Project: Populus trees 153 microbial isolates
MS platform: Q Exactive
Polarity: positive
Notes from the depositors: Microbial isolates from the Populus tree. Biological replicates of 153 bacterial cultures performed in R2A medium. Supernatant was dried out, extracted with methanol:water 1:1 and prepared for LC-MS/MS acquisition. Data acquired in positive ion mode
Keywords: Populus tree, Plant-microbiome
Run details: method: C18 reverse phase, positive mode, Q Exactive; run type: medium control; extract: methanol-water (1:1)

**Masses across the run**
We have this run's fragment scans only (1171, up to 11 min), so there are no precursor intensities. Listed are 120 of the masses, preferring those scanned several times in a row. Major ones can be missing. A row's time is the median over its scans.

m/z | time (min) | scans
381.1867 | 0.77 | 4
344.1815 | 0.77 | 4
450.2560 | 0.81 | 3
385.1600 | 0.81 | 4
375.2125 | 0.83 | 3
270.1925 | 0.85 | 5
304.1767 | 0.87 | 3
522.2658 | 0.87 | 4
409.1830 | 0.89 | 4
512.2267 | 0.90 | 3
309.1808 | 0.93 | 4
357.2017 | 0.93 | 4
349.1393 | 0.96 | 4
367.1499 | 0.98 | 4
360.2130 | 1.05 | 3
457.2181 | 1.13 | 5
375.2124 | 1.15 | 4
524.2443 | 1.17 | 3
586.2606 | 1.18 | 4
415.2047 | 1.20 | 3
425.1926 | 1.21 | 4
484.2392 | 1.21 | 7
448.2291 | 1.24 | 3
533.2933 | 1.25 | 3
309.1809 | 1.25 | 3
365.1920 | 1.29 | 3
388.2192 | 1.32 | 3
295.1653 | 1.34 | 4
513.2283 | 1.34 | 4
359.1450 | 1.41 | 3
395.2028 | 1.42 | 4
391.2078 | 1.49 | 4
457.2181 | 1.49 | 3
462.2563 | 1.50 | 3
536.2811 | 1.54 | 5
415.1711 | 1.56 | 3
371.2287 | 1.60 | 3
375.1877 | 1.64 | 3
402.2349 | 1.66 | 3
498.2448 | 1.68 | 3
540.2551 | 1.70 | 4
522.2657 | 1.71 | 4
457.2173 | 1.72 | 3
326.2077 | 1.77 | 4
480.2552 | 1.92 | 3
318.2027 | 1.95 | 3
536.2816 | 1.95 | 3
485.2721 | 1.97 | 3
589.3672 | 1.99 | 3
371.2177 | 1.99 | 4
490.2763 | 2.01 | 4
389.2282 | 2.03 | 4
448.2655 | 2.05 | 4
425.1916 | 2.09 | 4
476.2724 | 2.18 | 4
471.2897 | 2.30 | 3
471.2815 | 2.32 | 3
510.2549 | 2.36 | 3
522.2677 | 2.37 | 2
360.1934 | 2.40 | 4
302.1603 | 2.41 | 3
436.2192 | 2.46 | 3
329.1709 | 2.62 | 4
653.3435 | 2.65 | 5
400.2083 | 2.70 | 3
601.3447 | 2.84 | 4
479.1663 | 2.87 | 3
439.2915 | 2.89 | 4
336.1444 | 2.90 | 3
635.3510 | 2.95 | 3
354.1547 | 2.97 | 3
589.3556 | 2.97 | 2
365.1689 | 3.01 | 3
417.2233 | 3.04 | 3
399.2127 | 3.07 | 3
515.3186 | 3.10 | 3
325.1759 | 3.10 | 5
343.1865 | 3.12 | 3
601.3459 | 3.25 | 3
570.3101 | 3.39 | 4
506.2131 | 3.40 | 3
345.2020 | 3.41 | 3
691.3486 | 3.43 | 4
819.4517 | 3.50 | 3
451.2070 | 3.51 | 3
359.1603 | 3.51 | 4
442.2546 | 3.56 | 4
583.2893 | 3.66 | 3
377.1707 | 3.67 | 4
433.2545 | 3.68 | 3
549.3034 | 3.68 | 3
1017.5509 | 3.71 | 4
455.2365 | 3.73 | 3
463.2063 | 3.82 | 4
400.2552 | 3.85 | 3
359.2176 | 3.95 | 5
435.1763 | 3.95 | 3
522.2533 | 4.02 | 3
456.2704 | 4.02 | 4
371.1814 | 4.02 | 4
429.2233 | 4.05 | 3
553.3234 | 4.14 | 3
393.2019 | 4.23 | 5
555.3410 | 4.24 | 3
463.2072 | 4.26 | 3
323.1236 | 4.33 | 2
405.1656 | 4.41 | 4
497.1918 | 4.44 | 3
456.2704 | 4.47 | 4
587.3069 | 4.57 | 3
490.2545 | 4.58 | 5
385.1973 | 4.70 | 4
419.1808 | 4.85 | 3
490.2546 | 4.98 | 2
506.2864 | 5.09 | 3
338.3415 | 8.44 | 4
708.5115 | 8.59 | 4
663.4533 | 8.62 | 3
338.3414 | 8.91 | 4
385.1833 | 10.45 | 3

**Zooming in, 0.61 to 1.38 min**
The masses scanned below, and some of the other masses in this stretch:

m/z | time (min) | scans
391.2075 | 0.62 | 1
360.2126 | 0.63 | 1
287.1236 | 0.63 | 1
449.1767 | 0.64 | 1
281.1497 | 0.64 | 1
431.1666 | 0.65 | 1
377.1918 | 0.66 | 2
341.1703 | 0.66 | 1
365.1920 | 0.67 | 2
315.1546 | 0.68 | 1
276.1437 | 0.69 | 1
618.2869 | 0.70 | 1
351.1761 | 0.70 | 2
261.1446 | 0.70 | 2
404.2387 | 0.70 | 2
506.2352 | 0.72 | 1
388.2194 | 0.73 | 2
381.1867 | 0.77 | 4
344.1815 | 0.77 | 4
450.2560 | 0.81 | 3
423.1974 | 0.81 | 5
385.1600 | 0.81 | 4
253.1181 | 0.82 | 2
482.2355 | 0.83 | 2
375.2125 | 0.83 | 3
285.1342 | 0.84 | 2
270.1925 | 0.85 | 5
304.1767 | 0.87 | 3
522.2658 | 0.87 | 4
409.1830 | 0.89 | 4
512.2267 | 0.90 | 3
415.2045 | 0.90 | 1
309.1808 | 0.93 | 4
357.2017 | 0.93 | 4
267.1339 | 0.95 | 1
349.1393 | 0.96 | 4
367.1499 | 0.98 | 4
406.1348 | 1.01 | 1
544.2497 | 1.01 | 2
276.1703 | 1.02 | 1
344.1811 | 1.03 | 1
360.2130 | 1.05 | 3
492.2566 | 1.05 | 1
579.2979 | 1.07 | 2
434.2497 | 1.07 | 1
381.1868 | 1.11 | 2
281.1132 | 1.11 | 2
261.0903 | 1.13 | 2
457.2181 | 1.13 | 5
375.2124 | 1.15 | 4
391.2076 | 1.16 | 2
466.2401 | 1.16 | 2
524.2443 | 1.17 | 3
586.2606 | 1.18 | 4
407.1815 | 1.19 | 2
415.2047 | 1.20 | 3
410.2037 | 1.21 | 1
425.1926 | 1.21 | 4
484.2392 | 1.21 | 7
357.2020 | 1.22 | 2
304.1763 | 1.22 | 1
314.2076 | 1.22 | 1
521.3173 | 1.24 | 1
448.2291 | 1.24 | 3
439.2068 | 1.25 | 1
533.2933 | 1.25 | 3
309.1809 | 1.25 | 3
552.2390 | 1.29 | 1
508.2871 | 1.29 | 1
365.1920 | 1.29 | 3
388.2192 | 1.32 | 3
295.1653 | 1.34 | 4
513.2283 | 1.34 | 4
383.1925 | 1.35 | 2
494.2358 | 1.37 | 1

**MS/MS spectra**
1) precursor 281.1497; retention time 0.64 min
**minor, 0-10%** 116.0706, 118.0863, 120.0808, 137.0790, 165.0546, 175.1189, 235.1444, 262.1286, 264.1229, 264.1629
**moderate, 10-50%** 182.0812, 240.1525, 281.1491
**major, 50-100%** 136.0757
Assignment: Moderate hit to Tyrosyl-Valine, CC(C)C(NC(=O)C(N)Cc1ccc(O)cc1)C(=O)O; C14H20N2O4 as [M+H]+. The formula is firmer than the structure.
Fragment ions: 281.1491 C14H21N2O4+ precursor; 264.1229 C14H18NO4+ (loss of NH3); 235.1444 C13H19N2O2+ (loss of CH2O2); 136.0757 C8H10NO+ (loss of C6H11NO3); 118.0863 C5H12NO2+ (loss of C9H9NO2); 116.0706 C5H10NO2+ (loss of C9H11NO2)

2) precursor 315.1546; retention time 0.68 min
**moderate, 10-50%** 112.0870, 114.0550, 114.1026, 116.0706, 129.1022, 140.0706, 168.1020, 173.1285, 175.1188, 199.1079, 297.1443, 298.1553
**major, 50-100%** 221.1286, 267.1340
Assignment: C14H23N2O6+; most likely C14H22N2O6 as [M+H]+. No structure assigned. Estimated probability 0.90.
Fragment ions: 297.1443 C14H21N2O5+ (loss of H2O); 267.1340 C13H19N2O4+ (loss of CH4O2); 221.1286 C12H17N2O2+ (loss of C2H6O4); 199.1079 C9H15N2O3+ (loss of C5H8O3); 173.1285 C8H17N2O2+ (loss of C6H6O4); 168.1020 C9H14NO2+ (loss of C5H9NO4); 140.0706 C7H10NO2+ (loss of C7H13NO4); 116.0706 C5H10NO2+ (loss of C9H13NO4); 114.0550 C5H8NO2+

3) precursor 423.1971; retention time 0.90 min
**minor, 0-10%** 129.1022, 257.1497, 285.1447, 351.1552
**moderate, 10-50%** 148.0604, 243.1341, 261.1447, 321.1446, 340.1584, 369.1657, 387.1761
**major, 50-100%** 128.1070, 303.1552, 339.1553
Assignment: C17H31N2O10+; most likely C17H30N2O10 as [M+H]+. No structure assigned. Estimated probability 0.91.
Fragment ions: 387.1761 C17H27N2O8+ (loss of 2 H2O); 369.1657 C17H25N2O7+ (loss of 3 H2O); 351.1552 C17H23N2O6+; 339.1553 C16H23N2O6+; 321.1446 C16H21N2O5+; 303.1552 C13H23N2O6+ (loss of C4H8O4); 285.1447 C13H21N2O5+ (loss of C4H10O5); 261.1447 C11H21N2O5+ (loss of C6H10O5); 257.1497 C12H21N2O4+ (loss of C5H10O6); 243.1341 C11H19N2O4+ (loss of C6H12O6); 148.0604 C5H10NO4+; 128.1070 C7H14NO+

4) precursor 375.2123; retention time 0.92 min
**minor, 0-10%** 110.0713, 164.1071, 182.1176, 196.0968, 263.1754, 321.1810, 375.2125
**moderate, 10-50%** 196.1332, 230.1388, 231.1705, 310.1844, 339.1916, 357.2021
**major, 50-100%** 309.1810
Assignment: C17H31N2O7+; most likely C17H30N2O7 as [M+H]+. No structure assigned. Estimated probability 0.78.
Fragment ions: 375.2125 C17H31N2O7+ precursor; 357.2021 C17H29N2O6+ (loss of H2O); 339.1916 C17H27N2O5+ (loss of 2 H2O); 321.1810 C17H25N2O4+ (loss of 3 H2O); 309.1810 C16H25N2O4+; 263.1754 C15H23N2O2+; 231.1705 C11H23N2O3+ (loss of C6H8O4); 230.1388 C11H20NO4+ (loss of C6H11NO3); 196.1332 C11H18NO2+ (loss of C6H13NO5); 196.0968 C10H14NO3+ (loss of C7H17NO4); 182.1176 C10H16NO2+ (loss of C7H15NO5); 164.1071 C10H14NO+

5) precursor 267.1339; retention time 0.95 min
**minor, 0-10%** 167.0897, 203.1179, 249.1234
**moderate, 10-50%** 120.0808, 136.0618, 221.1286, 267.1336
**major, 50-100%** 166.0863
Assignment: Composition C13H19N2O4+; not identified further. Estimated probability 1.00. Class: Carboxylic acids and derivatives. May be an in-source fragment.
Fragment ions: 267.1336 C13H19N2O4+ precursor; 249.1234 C13H17N2O3+ (loss of H2O); 221.1286 C12H17N2O2+ (loss of CH2O2); 166.0863 C9H12NO2+ (loss of C4H7NO2)

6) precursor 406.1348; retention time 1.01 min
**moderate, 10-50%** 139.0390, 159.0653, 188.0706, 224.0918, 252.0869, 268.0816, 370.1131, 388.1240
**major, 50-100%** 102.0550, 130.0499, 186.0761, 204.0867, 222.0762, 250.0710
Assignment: Composition C16H24NO11+; not identified further. Estimated probability 0.97. Class: Carboxylic acids and derivatives.
Fragment ions: 388.1240 C16H22NO10+ (loss of H2O); 370.1131 C16H20NO9+ (loss of 2 H2O); 268.0816 C12H14NO6+ (loss of C4H10O5); 252.0869 C12H14NO5+ (loss of C4H10O6); 224.0918 C11H14NO4+ (loss of C5H10O7); 222.0762 C11H12NO4+ (loss of C5H12O7); 204.0867 C8H14NO5+; 188.0706 C11H10NO2+; 186.0761 C8H12NO4+; 159.0653 C7H11O4+; 139.0390 C7H7O3+; 130.0499 C5H8NO3+; 102.0550 C4H8NO2+

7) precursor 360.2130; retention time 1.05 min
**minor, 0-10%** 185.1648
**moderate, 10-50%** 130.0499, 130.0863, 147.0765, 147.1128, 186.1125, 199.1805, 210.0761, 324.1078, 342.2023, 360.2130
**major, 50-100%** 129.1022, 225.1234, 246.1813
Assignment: C16H30N3O6+; most likely C16H29N3O6 as [M+H]+. No structure assigned. Estimated probability 1.00.
Fragment ions: 360.2130 C16H30N3O6+ precursor; 342.2023 C16H28N3O5+ (loss of H2O); 246.1813 C11H24N3O3+ (loss of C5H6O3); 225.1234 C11H17N2O3+ (loss of C5H13NO3); 199.1805 C11H23N2O+ (loss of C5H7NO5); 186.1125 C9H16NO3+ (loss of C7H14N2O3); 185.1648 C10H21N2O+ (loss of C6H9NO5); 147.1128 C6H15N2O2+; 147.0765 C5H11N2O3+; 130.0863 C6H12NO2+; 130.0499 C5H8NO3+

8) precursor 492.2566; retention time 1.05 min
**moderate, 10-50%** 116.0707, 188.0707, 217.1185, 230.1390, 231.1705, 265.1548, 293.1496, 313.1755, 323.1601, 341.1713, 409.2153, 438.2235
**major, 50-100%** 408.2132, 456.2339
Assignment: C21H38N3O10+; most likely C21H37N3O10 as [M+H]+. No structure assigned. Estimated probability 0.93. Class: Carboxylic acids and derivatives.
Fragment ions: 456.2339 C21H34N3O8+ (loss of 2 H2O); 438.2235 C21H32N3O7+ (loss of 3 H2O); 408.2132 C20H30N3O6+; 341.1713 C16H25N2O6+ (loss of C5H13NO4); 313.1755 C15H25N2O5+ (loss of C6H13NO5); 265.1548 C14H21N2O3+; 231.1705 C11H23N2O3+; 230.1390 C11H20NO4+; 217.1185 C9H17N2O4+; 188.0707 C11H10NO2+; 116.0707 C5H10NO2+

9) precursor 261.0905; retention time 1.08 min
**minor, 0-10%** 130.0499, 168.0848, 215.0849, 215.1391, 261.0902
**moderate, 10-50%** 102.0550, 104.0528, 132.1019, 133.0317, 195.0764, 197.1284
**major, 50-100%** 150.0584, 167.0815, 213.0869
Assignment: C10H17N2O4S+; most likely C10H16N2O4S as [M+H]+. No structure assigned. Estimated probability 0.98.
Fragment ions: 261.0902 C10H17N2O4S+ precursor; 215.0849 C9H15N2O2S+ (loss of CH2O2); 213.0869 C9H13N2O4+ (loss of CH4S); 197.1284 C10H17N2O2+ (loss of O2S); 195.0764 C9H11N2O3+; 167.0815 C8H11N2O2+ (loss of C2H6O2S); 150.0584 C5H12NO2S+ (loss of C5H5NO2); 133.0317 C5H9O2S+ (loss of C5H8N2O2); 132.1019 C6H14NO2+ (loss of C4H3NO2S); 130.0499 C5H8NO3+ (loss of C5H9NOS); 104.0528 C4H10NS+ (loss of C6H7NO4); 102.0550 C4H8NO2+ (loss of C6H9NO2S)

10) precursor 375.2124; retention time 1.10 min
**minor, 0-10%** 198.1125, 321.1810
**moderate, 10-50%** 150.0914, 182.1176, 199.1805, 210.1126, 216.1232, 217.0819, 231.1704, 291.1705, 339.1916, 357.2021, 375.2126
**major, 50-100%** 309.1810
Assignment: C17H31N2O7+; most likely C17H30N2O7 as [M+H]+. No structure assigned. Estimated probability 0.80.
Fragment ions: 375.2126 C17H31N2O7+ precursor; 357.2021 C17H29N2O6+ (loss of H2O); 339.1916 C17H27N2O5+ (loss of 2 H2O); 321.1810 C17H25N2O4+ (loss of 3 H2O); 309.1810 C16H25N2O4+; 291.1705 C16H23N2O3+; 231.1704 C11H23N2O3+ (loss of C6H8O4); 217.0819 C8H13N2O5+ (loss of C9H18O2); 216.1232 C10H18NO4+ (loss of C7H13NO3); 210.1126 C11H16NO3+ (loss of C6H15NO4); 199.1805 C11H23N2O+ (loss of C6H8O6); 198.1125 C10H16NO3+ (loss of C7H15NO4); 182.1176 C10H16NO2+ (loss of C7H15NO5); 150.0914 C9H12NO+

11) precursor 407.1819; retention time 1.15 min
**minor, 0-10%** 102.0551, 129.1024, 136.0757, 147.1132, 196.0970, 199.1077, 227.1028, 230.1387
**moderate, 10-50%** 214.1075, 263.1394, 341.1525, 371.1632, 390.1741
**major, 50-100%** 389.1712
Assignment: Composition C20H27N2O7+; not identified further. This ion alone may not settle the call. Estimated probability 0.93.
Fragment ions: 389.1712 C20H25N2O6+ (loss of H2O); 263.1394 C14H19N2O3+ (loss of C6H8O4); 230.1387 C11H20NO4+ (loss of C9H7NO3); 227.1028 C10H15N2O4+ (loss of C10H12O3); 214.1075 C10H16NO4+ (loss of C10H11NO3); 199.1077 C9H15N2O3+; 196.0970 C10H14NO3+; 147.1132 C6H15N2O2+; 136.0757 C8H10NO+; 102.0551 C4H8NO2+

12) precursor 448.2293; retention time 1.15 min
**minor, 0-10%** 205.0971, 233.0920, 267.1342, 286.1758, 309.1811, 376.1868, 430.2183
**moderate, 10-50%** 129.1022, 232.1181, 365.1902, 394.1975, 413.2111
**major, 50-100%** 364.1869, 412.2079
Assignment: C19H34N3O9+; most likely C19H33N3O9 as [M+H]+. No structure assigned. Estimated probability 0.95. Class: Carboxylic acids and derivatives.
Fragment ions: 430.2183 C19H32N3O8+ (loss of H2O); 412.2079 C19H30N3O7+ (loss of 2 H2O); 394.1975 C19H28N3O6+ (loss of 3 H2O); 376.1868 C19H26N3O5+; 364.1869 C18H26N3O5+; 309.1811 C16H25N2O4+ (loss of C3H9NO5); 286.1758 C13H24N3O4+ (loss of C6H10O5); 267.1342 C13H19N2O4+ (loss of C6H15NO5); 233.0920 C12H13N2O3+; 232.1181 C10H18NO5+; 205.0971 C11H13N2O2+

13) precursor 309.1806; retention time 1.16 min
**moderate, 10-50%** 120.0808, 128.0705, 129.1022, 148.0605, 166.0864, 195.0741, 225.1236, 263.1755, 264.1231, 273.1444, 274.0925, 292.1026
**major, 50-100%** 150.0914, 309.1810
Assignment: C16H25N2O4+; most likely C16H24N2O4 as [M+H]+. No structure assigned. Estimated probability 0.76.
Fragment ions: 309.1810 C16H25N2O4+ precursor; 264.1231 C14H18NO4+ (loss of C2H7N); 263.1755 C15H23N2O2+ (loss of CH2O2); 225.1236 C11H17N2O3+ (loss of C5H8O); 166.0864 C9H12NO2+ (loss of C7H13NO2); 150.0914 C9H12NO+ (loss of C7H13NO3); 148.0605 C5H10NO4+ (loss of C11H15N); 128.0705 C6H10NO2+ (loss of C10H15NO2)

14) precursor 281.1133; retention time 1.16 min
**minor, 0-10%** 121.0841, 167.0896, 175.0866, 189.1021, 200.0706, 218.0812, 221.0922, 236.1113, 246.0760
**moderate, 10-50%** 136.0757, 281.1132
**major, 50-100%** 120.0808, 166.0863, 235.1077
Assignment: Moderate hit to Asp-Phe, NC(CC(=O)O)C(O)=NC(Cc1ccccc1)C(=O)O; C13H16N2O5 as [M+H]+. The formula is firmer than the structure. Compound class: Carboxylic acids and derivatives.
Fragment ions: 281.1132 C13H17N2O5+ precursor; 246.0760 C13H12NO4+ (loss of H2O + NH3); 235.1077 C12H15N2O3+ (loss of CH2O2); 221.0922 C11H13N2O3+ (loss of C2H4O2); 218.0812 C12H12NO3+ (loss of CH5NO2); 200.0706 C12H10NO2+; 189.1021 C11H13N2O+ (loss of C2H4O4); 175.0866 C10H11N2O+ (loss of C3H6O4); 166.0863 C9H12NO2+ (loss of C4H5NO3)

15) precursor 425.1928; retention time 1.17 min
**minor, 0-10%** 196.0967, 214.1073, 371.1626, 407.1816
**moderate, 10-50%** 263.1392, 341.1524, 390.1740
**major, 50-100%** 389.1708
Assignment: C20H29N2O8+; most likely C20H28N2O8 as [M+H]+. No structure assigned. Estimated probability 0.95. Class: Carboxylic acids and derivatives.
Fragment ions: 407.1816 C20H27N2O7+ (loss of H2O); 389.1708 C20H25N2O6+ (loss of 2 H2O); 263.1392 C14H19N2O3+ (loss of C6H10O5); 214.1073 C10H16NO4+
Candidates for C20H28N2O8 [M+H]+, with the chance of each: 7% O=C(O)C(Cc1ccccc1)NC(=O)C1CCCN1CC(=O)C(O)C(O)C(O)CO (in silico); 6% O=C(O)C(Cc1ccccc1)NC(=O)C1CCCN1CC1(O)OC(CO)C(O)C1O (in silico); 87% other

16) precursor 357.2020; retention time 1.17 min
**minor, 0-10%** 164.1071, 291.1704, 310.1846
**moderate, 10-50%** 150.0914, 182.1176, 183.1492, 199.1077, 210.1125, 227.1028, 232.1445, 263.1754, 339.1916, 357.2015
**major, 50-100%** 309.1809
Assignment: Appears at about the same time as scan 10, and together they fit one molecule, C17H30N2O7, as [M+H]+ there and [M+H-H2O]+ here. That would make the ion C17H29N2O6+.
Fragment ions: 357.2015 C17H29N2O6+ precursor; 339.1916 C17H27N2O5+ (loss of H2O); 309.1809 C16H25N2O4+ (loss of CH4O2); 291.1704 C16H23N2O3+; 263.1754 C15H23N2O2+ (loss of C2H6O4); 227.1028 C10H15N2O4+ (loss of C7H14O2); 210.1125 C11H16NO3+ (loss of C6H13NO3); 199.1077 C9H15N2O3+ (loss of C8H14O3); 183.1492 C10H19N2O+ (loss of C7H10O5); 182.1176 C10H16NO2+ (loss of C7H13NO4); 164.1071 C10H14NO+ (loss of C7H15NO5); 150.0914 C9H12NO+

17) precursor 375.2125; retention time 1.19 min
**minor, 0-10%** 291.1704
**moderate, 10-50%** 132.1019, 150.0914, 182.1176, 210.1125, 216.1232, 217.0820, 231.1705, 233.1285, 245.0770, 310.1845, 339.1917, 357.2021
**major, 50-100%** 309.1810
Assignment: Tentative composition C17H31N2O7+. Estimated probability 0.88.
Fragment ions: 357.2021 C17H29N2O6+ (loss of H2O); 339.1917 C17H27N2O5+ (loss of 2 H2O); 309.1810 C16H25N2O4+; 291.1704 C16H23N2O3+; 245.0770 C9H13N2O6+ (loss of C8H18O); 231.1705 C11H23N2O3+ (loss of C6H8O4); 217.0820 C8H13N2O5+ (loss of C9H18O2); 216.1232 C10H18NO4+ (loss of C7H13NO3); 210.1125 C11H16NO3+ (loss of C6H15NO4); 182.1176 C10H16NO2+ (loss of C7H15NO5); 150.0914 C9H12NO+; 132.1019 C6H14NO2+

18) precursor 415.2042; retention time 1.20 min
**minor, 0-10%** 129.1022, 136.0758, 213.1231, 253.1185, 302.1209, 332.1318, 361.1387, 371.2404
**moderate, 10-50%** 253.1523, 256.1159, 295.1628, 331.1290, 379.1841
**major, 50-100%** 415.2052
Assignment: C17H32N2NaO8+; most likely C17H32N2O8 as [M+Na]+. No structure assigned. Estimated probability 0.90. Class: Carboxylic acids and derivatives.
Fragment ions: 415.2052 C17H32N2NaO8+ precursor; 302.1209 C11H21NNaO7+ (loss of C6H11NO); 295.1628 C13H24N2NaO4+ (loss of C4H8O4); 256.1159 C10H19NNaO5+ (loss of C7H13NO3); 253.1523 C11H22N2NaO3+ (loss of C6H10O5); 213.1231 C10H17N2O3+; 136.0758 C8H10NO+

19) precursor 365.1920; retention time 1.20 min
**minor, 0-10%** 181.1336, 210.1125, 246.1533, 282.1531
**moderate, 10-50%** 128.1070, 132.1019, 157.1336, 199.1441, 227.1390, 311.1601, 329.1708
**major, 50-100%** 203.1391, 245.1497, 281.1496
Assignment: C15H29N2O8+; most likely C15H28N2O8 as [M+H]+. No structure assigned. Estimated probability 0.90.
Fragment ions: 329.1708 C15H25N2O6+ (loss of 2 H2O); 311.1601 C15H23N2O5+ (loss of 3 H2O); 281.1496 C14H21N2O4+; 245.1497 C11H21N2O4+ (loss of C4H8O4); 227.1390 C11H19N2O3+ (loss of C4H10O5); 203.1391 C9H19N2O3+ (loss of C6H10O5); 199.1441 C10H19N2O2+ (loss of C5H10O6); 181.1336 C10H17N2O+ (loss of C5H12O7); 157.1336 C8H17N2O+; 132.1019 C6H14NO2+; 128.1070 C7H14NO+

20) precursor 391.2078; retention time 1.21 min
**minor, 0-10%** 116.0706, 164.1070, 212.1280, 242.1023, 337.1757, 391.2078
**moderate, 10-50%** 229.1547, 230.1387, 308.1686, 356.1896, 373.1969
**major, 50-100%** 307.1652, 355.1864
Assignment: Tentative composition C17H31N2O8+. Estimated probability 0.76.
Fragment ions: 391.2078 C17H31N2O8+ precursor; 373.1969 C17H29N2O7+ (loss of H2O); 355.1864 C17H27N2O6+ (loss of 2 H2O); 337.1757 C17H25N2O5+ (loss of 3 H2O); 307.1652 C16H23N2O4+; 230.1387 C11H20NO4+ (loss of C6H11NO4); 229.1547 C11H21N2O3+ (loss of C6H10O5); 116.0706 C5H10NO2+

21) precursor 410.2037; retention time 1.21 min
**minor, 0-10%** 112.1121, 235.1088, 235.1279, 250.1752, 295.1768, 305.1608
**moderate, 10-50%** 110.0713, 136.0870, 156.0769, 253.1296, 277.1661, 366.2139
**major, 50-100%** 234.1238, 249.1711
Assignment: Mass differences fit CO2 to 366.2139. By mass alone: 156.0769 C6H10N3O2+, 136.0870 C7H10N3+, 112.1121 C7H14N+, 110.0713 C5H8N3+. Commonly read as 110.0713 (histidine immonium), though other structures fit. Ranked ion formulas (unconfirmed): C18H28N5O6+ 0.29. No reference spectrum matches.

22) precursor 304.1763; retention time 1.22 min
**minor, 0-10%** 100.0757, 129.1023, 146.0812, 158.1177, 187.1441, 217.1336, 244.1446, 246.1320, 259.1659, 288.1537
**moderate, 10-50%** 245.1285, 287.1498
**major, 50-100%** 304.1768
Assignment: Tentatively N=C(N)NCCCC1NC(=O)C(Cc2ccccc2)NC1=O or a related isomer (C15H21N5O2, [M+H]+). Estimated probability 0.65. Class: Carboxylic acids and derivatives.
Fragment ions: 304.1768 C15H22N5O2+ precursor; 287.1498 C15H19N4O2+ (loss of NH3); 245.1285 C14H17N2O2+ (loss of CH5N3); 244.1446 C14H18N3O+ (loss of CH4N2O); 217.1336 C13H17N2O+ (loss of C2H5N3O); 187.1441 C9H19N2O2+ (loss of C6H3N3); 158.1177 C8H16NO2+ (loss of C7H6N4); 100.0757 C5H10NO+

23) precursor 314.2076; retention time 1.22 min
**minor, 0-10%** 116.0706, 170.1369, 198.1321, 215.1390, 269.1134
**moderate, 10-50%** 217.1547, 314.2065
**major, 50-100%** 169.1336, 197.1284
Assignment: Likely Pro-Val-Val, CC(C)C(NC(=O)C(NC(=O)C1CCCN1)C(C)C)C(=O)O or a close isomer (C15H27N3O4, [M+H]+). Estimated probability 0.77. Class: Polypeptides.
Fragment ions: 314.2065 C15H28N3O4+ precursor; 217.1547 C10H21N2O3+ (loss of C5H7NO); 215.1390 C10H19N2O3+ (loss of C5H9NO); 197.1284 C10H17N2O2+ (loss of C5H11NO2); 169.1336 C9H17N2O+ (loss of C6H11NO3)

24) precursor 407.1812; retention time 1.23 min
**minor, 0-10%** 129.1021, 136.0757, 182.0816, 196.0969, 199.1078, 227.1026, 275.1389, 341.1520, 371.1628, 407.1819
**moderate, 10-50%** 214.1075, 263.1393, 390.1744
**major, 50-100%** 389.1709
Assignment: Appears at about the same time as scan 15, and together they fit one molecule, C20H28N2O8, as [M+H]+ there and [M+H-H2O]+ here. That would make the ion C20H27N2O7+.
Fragment ions: 407.1819 C20H27N2O7+ precursor; 389.1709 C20H25N2O6+ (loss of H2O); 275.1389 C15H19N2O3+ (loss of C5H8O4); 263.1393 C14H19N2O3+ (loss of C6H8O4); 214.1075 C10H16NO4+ (loss of C10H11NO3); 199.1078 C9H15N2O3+; 196.0969 C10H14NO3+; 136.0757 C8H10NO+

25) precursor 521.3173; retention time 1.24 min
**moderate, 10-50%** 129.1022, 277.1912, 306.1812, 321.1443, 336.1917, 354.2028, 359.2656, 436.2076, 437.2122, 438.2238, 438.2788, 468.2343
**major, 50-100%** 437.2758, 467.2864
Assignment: Mass differences fit 3 H2O to 467.2864, C6H10O5 to 359.2656. No formula scored well. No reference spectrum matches.

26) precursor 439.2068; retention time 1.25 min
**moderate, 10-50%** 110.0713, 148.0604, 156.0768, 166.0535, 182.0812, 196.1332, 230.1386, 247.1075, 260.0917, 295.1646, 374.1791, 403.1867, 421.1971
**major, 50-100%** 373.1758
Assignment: Tentative composition C21H31N2O8+. This ion alone may not settle the call. Estimated probability 0.63.
Fragment ions: 421.1971 C21H29N2O7+ (loss of H2O); 403.1867 C21H27N2O6+ (loss of 2 H2O); 373.1758 C20H25N2O5+; 295.1646 C15H23N2O4+ (loss of C6H8O4); 260.0917 C14H14NO4+ (loss of C7H17NO4); 247.1075 C13H15N2O3+ (loss of C8H16O5); 230.1386 C11H20NO4+; 196.1332 C11H18NO2+; 182.0812 C9H12NO3+; 166.0535 C11H6N2+•; 148.0604 C5H10NO4+

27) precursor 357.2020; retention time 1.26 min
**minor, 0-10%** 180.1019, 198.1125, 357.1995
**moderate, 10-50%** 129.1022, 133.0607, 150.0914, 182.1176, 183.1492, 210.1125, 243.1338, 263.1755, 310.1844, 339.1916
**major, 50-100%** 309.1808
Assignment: Comes out with scan 10, and the two masses fit one molecule, C17H30N2O7, as [M+H]+ there and [M+H-H2O]+ here. That would make the ion C17H29N2O6+.
Fragment ions: 357.1995 C17H29N2O6+ precursor; 339.1916 C17H27N2O5+ (loss of H2O); 309.1808 C16H25N2O4+ (loss of CH4O2); 263.1755 C15H23N2O2+ (loss of C2H6O4); 243.1338 C11H19N2O4+ (loss of C6H10O2); 210.1125 C11H16NO3+ (loss of C6H13NO3); 198.1125 C10H16NO3+ (loss of C7H13NO3); 183.1492 C10H19N2O+ (loss of C7H10O5); 182.1176 C10H16NO2+ (loss of C7H13NO4); 180.1019 C10H14NO2+ (loss of C7H15NO4); 150.0914 C9H12NO+; 133.0607 C4H9N2O3+

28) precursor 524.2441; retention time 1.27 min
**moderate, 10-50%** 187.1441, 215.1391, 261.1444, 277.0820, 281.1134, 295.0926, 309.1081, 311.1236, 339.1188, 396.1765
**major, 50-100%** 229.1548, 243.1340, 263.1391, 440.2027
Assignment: C21H38N3O12+; most likely C21H37N3O12 as [M+H]+. No structure assigned. A better scan would help confirm this. Estimated probability 0.72.
Fragment ions: 440.2027 C20H30N3O8+; 396.1765 C18H26N3O7+; 281.1134 C13H17N2O5+; 277.0820 C13H13N2O5+; 263.1391 C14H19N2O3+; 261.1444 C11H21N2O5+; 243.1340 C11H19N2O4+; 229.1548 C11H21N2O3+; 215.1391 C10H19N2O3+; 187.1441 C9H19N2O2+

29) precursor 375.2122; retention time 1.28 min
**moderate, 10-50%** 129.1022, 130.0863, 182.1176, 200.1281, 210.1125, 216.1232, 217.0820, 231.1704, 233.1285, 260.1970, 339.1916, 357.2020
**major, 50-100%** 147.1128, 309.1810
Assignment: Tentative composition C17H31N2O7+. Estimated probability 0.88.
Fragment ions: 357.2020 C17H29N2O6+ (loss of H2O); 339.1916 C17H27N2O5+ (loss of 2 H2O); 309.1810 C16H25N2O4+; 231.1704 C11H23N2O3+ (loss of C6H8O4); 217.0820 C8H13N2O5+ (loss of C9H18O2); 216.1232 C10H18NO4+ (loss of C7H13NO3); 210.1125 C11H16NO3+ (loss of C6H15NO4); 200.1281 C10H18NO3+ (loss of C7H13NO4); 182.1176 C10H16NO2+ (loss of C7H15NO5); 147.1128 C6H15N2O2+; 130.0863 C6H12NO2+

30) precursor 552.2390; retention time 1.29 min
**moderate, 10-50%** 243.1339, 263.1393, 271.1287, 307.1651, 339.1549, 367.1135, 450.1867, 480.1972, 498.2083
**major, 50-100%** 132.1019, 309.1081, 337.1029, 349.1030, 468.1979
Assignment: Tentative composition C22H38N3O13+. A better scan would help confirm this. Estimated probability 0.72.
Fragment ions: 498.2083 C22H32N3O10+ (loss of 3 H2O); 480.1972 C22H30N3O9+; 468.1979 C21H30N3O9+; 450.1867 C21H28N3O8+; 339.1549 C16H23N2O6+; 307.1651 C16H23N2O4+; 271.1287 C12H19N2O5+; 263.1393 C14H19N2O3+; 243.1339 C11H19N2O4+; 132.1019 C6H14NO2+

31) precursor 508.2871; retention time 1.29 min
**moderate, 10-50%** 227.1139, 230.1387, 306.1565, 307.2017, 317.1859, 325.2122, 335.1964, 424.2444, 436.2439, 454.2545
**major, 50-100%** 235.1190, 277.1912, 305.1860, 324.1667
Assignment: Tentative composition C23H38N7O6+. A better scan would help confirm this. Estimated probability 0.69.
Fragment ions: 454.2545 C20H34N6O6+•; 335.1964 C18H27N2O4+ (loss of C5H11N5O2); 325.2122 C17H29N2O4+ (loss of C6H9N5O2); 324.1667 C14H22N5O4+ (loss of C9H16N2O2); 317.1859 C18H25N2O3+ (loss of C5H13N5O3); 307.2017 C17H27N2O3+; 306.1565 C14H20N5O3+; 305.1860 C17H25N2O3+; 277.1912 C16H25N2O2+; 235.1190 C11H15N4O2+; 230.1387 C11H20NO4+; 227.1139 C9H15N4O3+
Candidates for C23H37N7O6 [M+H]+, with the chance of each: 17% CC(C)CC(NC(=O)C(C)N)C(=O)N1CCCC1C(=O)NC(Cc1c[nH]cn1)C(=O)NC(C)C(=O)O; 83% other

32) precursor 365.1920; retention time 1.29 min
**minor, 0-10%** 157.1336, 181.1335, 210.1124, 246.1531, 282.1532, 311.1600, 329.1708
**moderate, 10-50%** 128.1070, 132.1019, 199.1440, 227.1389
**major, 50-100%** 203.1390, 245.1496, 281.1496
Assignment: C15H29N2O8+; most likely C15H28N2O8 as [M+H]+. No structure assigned. Estimated probability 0.90.
Fragment ions: 329.1708 C15H25N2O6+ (loss of 2 H2O); 311.1600 C15H23N2O5+ (loss of 3 H2O); 281.1496 C14H21N2O4+; 245.1496 C11H21N2O4+ (loss of C4H8O4); 227.1389 C11H19N2O3+ (loss of C4H10O5); 203.1390 C9H19N2O3+ (loss of C6H10O5); 199.1440 C10H19N2O2+ (loss of C5H10O6); 181.1335 C10H17N2O+ (loss of C5H12O7); 157.1336 C8H17N2O+; 132.1019 C6H14NO2+; 128.1070 C7H14NO+

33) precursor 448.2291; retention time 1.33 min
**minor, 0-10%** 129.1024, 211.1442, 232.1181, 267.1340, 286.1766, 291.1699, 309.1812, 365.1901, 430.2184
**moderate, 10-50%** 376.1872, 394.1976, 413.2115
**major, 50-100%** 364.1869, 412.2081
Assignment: C19H34N3O9+; most likely C19H33N3O9 as [M+H]+. No structure assigned. Estimated probability 0.96. Class: Carboxylic acids and derivatives.
Fragment ions: 430.2184 C19H32N3O8+ (loss of H2O); 412.2081 C19H30N3O7+ (loss of 2 H2O); 394.1976 C19H28N3O6+ (loss of 3 H2O); 376.1872 C19H26N3O5+; 364.1869 C18H26N3O5+; 309.1812 C16H25N2O4+ (loss of C3H9NO5); 286.1766 C13H24N3O4+ (loss of C6H10O5); 267.1340 C13H19N2O4+ (loss of C6H15NO5); 232.1181 C10H18NO5+; 211.1442 C11H19N2O2+

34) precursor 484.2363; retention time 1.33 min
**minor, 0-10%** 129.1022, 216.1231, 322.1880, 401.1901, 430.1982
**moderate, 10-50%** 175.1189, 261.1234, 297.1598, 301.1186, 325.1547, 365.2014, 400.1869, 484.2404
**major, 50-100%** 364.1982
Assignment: No formula scored well. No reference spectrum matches.

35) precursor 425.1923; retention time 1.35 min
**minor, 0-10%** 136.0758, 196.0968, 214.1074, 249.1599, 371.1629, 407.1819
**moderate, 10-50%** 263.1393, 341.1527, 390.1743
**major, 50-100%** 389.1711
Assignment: C20H29N2O8+; most likely C20H28N2O8 as [M+H]+. No structure assigned. Estimated probability 0.95. Class: Carboxylic acids and derivatives.
Fragment ions: 407.1819 C20H27N2O7+ (loss of H2O); 389.1711 C20H25N2O6+ (loss of 2 H2O); 263.1393 C14H19N2O3+ (loss of C6H10O5); 249.1599 C14H21N2O2+ (loss of C6H8O6); 214.1074 C10H16NO4+; 136.0758 C8H10NO+
Candidates for C20H28N2O8 [M+H]+, with the chance of each: 7% O=C(O)C(Cc1ccccc1)NC(=O)C1CCCN1CC(=O)C(O)C(O)C(O)CO (in silico); 6% O=C(O)C(Cc1ccccc1)NC(=O)C1CCCN1CC1(O)OC(CO)C(O)C1O (in silico); 87% other

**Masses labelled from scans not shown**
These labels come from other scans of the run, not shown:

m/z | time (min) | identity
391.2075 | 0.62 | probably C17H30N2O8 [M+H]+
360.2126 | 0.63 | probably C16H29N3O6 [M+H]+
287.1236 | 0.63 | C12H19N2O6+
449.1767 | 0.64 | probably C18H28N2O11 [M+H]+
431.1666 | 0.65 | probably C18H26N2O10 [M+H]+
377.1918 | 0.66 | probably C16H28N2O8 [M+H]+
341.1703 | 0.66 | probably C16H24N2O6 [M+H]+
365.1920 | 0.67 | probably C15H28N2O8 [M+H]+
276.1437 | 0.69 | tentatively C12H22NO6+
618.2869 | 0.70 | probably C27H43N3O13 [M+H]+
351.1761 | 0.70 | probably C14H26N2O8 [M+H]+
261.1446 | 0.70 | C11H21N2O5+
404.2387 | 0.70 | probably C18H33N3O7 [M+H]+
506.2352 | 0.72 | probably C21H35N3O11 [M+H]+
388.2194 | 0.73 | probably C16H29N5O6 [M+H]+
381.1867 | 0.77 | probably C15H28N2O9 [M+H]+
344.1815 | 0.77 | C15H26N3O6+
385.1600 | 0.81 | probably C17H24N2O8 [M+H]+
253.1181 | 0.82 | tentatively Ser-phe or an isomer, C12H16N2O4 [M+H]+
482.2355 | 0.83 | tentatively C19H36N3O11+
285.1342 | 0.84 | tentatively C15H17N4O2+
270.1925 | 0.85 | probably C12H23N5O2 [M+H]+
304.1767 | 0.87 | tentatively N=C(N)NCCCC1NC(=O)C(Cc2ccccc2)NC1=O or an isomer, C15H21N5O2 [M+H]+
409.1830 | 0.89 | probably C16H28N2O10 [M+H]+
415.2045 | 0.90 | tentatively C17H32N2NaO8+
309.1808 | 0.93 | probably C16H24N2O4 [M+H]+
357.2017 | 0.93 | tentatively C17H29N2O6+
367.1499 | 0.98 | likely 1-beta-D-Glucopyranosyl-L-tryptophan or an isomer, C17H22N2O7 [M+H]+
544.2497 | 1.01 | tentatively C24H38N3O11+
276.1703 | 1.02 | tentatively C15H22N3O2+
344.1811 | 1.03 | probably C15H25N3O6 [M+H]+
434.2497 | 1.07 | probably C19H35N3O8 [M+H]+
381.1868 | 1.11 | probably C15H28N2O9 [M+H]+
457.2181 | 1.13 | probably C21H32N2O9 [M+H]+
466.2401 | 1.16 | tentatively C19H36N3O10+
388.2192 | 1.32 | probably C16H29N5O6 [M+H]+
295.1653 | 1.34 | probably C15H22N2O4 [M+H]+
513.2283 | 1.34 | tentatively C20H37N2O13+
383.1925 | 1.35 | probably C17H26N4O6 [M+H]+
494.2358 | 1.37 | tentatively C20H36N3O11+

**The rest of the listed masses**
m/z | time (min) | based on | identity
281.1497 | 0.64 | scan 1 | tentatively Tyrosyl-Valine or an isomer, C14H20N2O4 [M+H]+
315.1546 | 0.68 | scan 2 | probably C14H22N2O6 [M+H]+
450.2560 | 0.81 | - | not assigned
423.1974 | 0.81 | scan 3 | probably C17H30N2O10 [M+H]+
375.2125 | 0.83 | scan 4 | probably C17H30N2O7 [M+H]+
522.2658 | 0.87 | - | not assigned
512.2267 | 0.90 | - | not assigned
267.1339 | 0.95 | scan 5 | C13H19N2O4+
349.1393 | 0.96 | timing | probably [M+H-H2O]+ of the molecule that gives 367.1499 (likely 1-beta-D-Glucopyranosyl-L-tryptophan or an isomer)
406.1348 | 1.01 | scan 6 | C16H24NO11+
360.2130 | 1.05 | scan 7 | probably C16H29N3O6 [M+H]+
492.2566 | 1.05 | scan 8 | probably C21H37N3O10 [M+H]+
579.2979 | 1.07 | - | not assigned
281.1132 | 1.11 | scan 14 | tentatively Asp-Phe or an isomer, C13H16N2O5 [M+H]+
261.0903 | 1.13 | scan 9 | probably C10H16N2O4S [M+H]+
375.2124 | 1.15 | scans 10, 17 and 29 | probably C17H30N2O7 [M+H]+
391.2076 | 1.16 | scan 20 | tentatively C17H31N2O8+
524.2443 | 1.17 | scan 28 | probably C21H37N3O12 [M+H]+
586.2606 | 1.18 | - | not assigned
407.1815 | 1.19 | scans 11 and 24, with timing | probably [M+H-H2O]+ of the molecule that gives 425.1926 (C20H28N2O8)
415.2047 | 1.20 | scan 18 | probably C17H32N2O8 [M+Na]+
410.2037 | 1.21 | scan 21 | not assigned
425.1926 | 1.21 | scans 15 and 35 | probably C20H28N2O8 [M+H]+
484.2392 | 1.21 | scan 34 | not assigned
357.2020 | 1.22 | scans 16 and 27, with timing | probably [M+H-H2O]+ of the molecule that gives 375.2124 (C17H30N2O7)
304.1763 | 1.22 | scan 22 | tentatively N=C(N)NCCCC1NC(=O)C(Cc2ccccc2)NC1=O or an isomer, C15H21N5O2 [M+H]+
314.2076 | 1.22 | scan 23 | likely Pro-Val-Val or an isomer, C15H27N3O4 [M+H]+
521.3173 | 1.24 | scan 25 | not assigned
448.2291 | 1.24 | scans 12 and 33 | probably C19H33N3O9 [M+H]+
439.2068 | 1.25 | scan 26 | tentatively C21H31N2O8+
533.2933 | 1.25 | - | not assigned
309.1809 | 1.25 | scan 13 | probably C16H24N2O4 [M+H]+
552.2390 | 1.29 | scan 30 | tentatively C22H38N3O13+
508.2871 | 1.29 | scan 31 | tentatively C23H38N7O6+
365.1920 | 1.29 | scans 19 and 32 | probably C15H28N2O8 [M+H]+

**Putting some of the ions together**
- At 0.98 min, 2 masses probably come from one molecule, likely 1-beta-D-Glucopyranosyl-L-tryptophan or an isomer (C17H22N2O7): 367.1499 [M+H]+ and 349.1393 [M+H-H2O]+.
- At 1.15 min, 2 masses probably come from one molecule, C17H30N2O7: 375.2124 [M+H]+ and 357.2020 [M+H-H2O]+.
- At 1.21 min, 2 masses probably come from one molecule, C20H28N2O8: 425.1926 [M+H]+ and 407.1815 [M+H-H2O]+.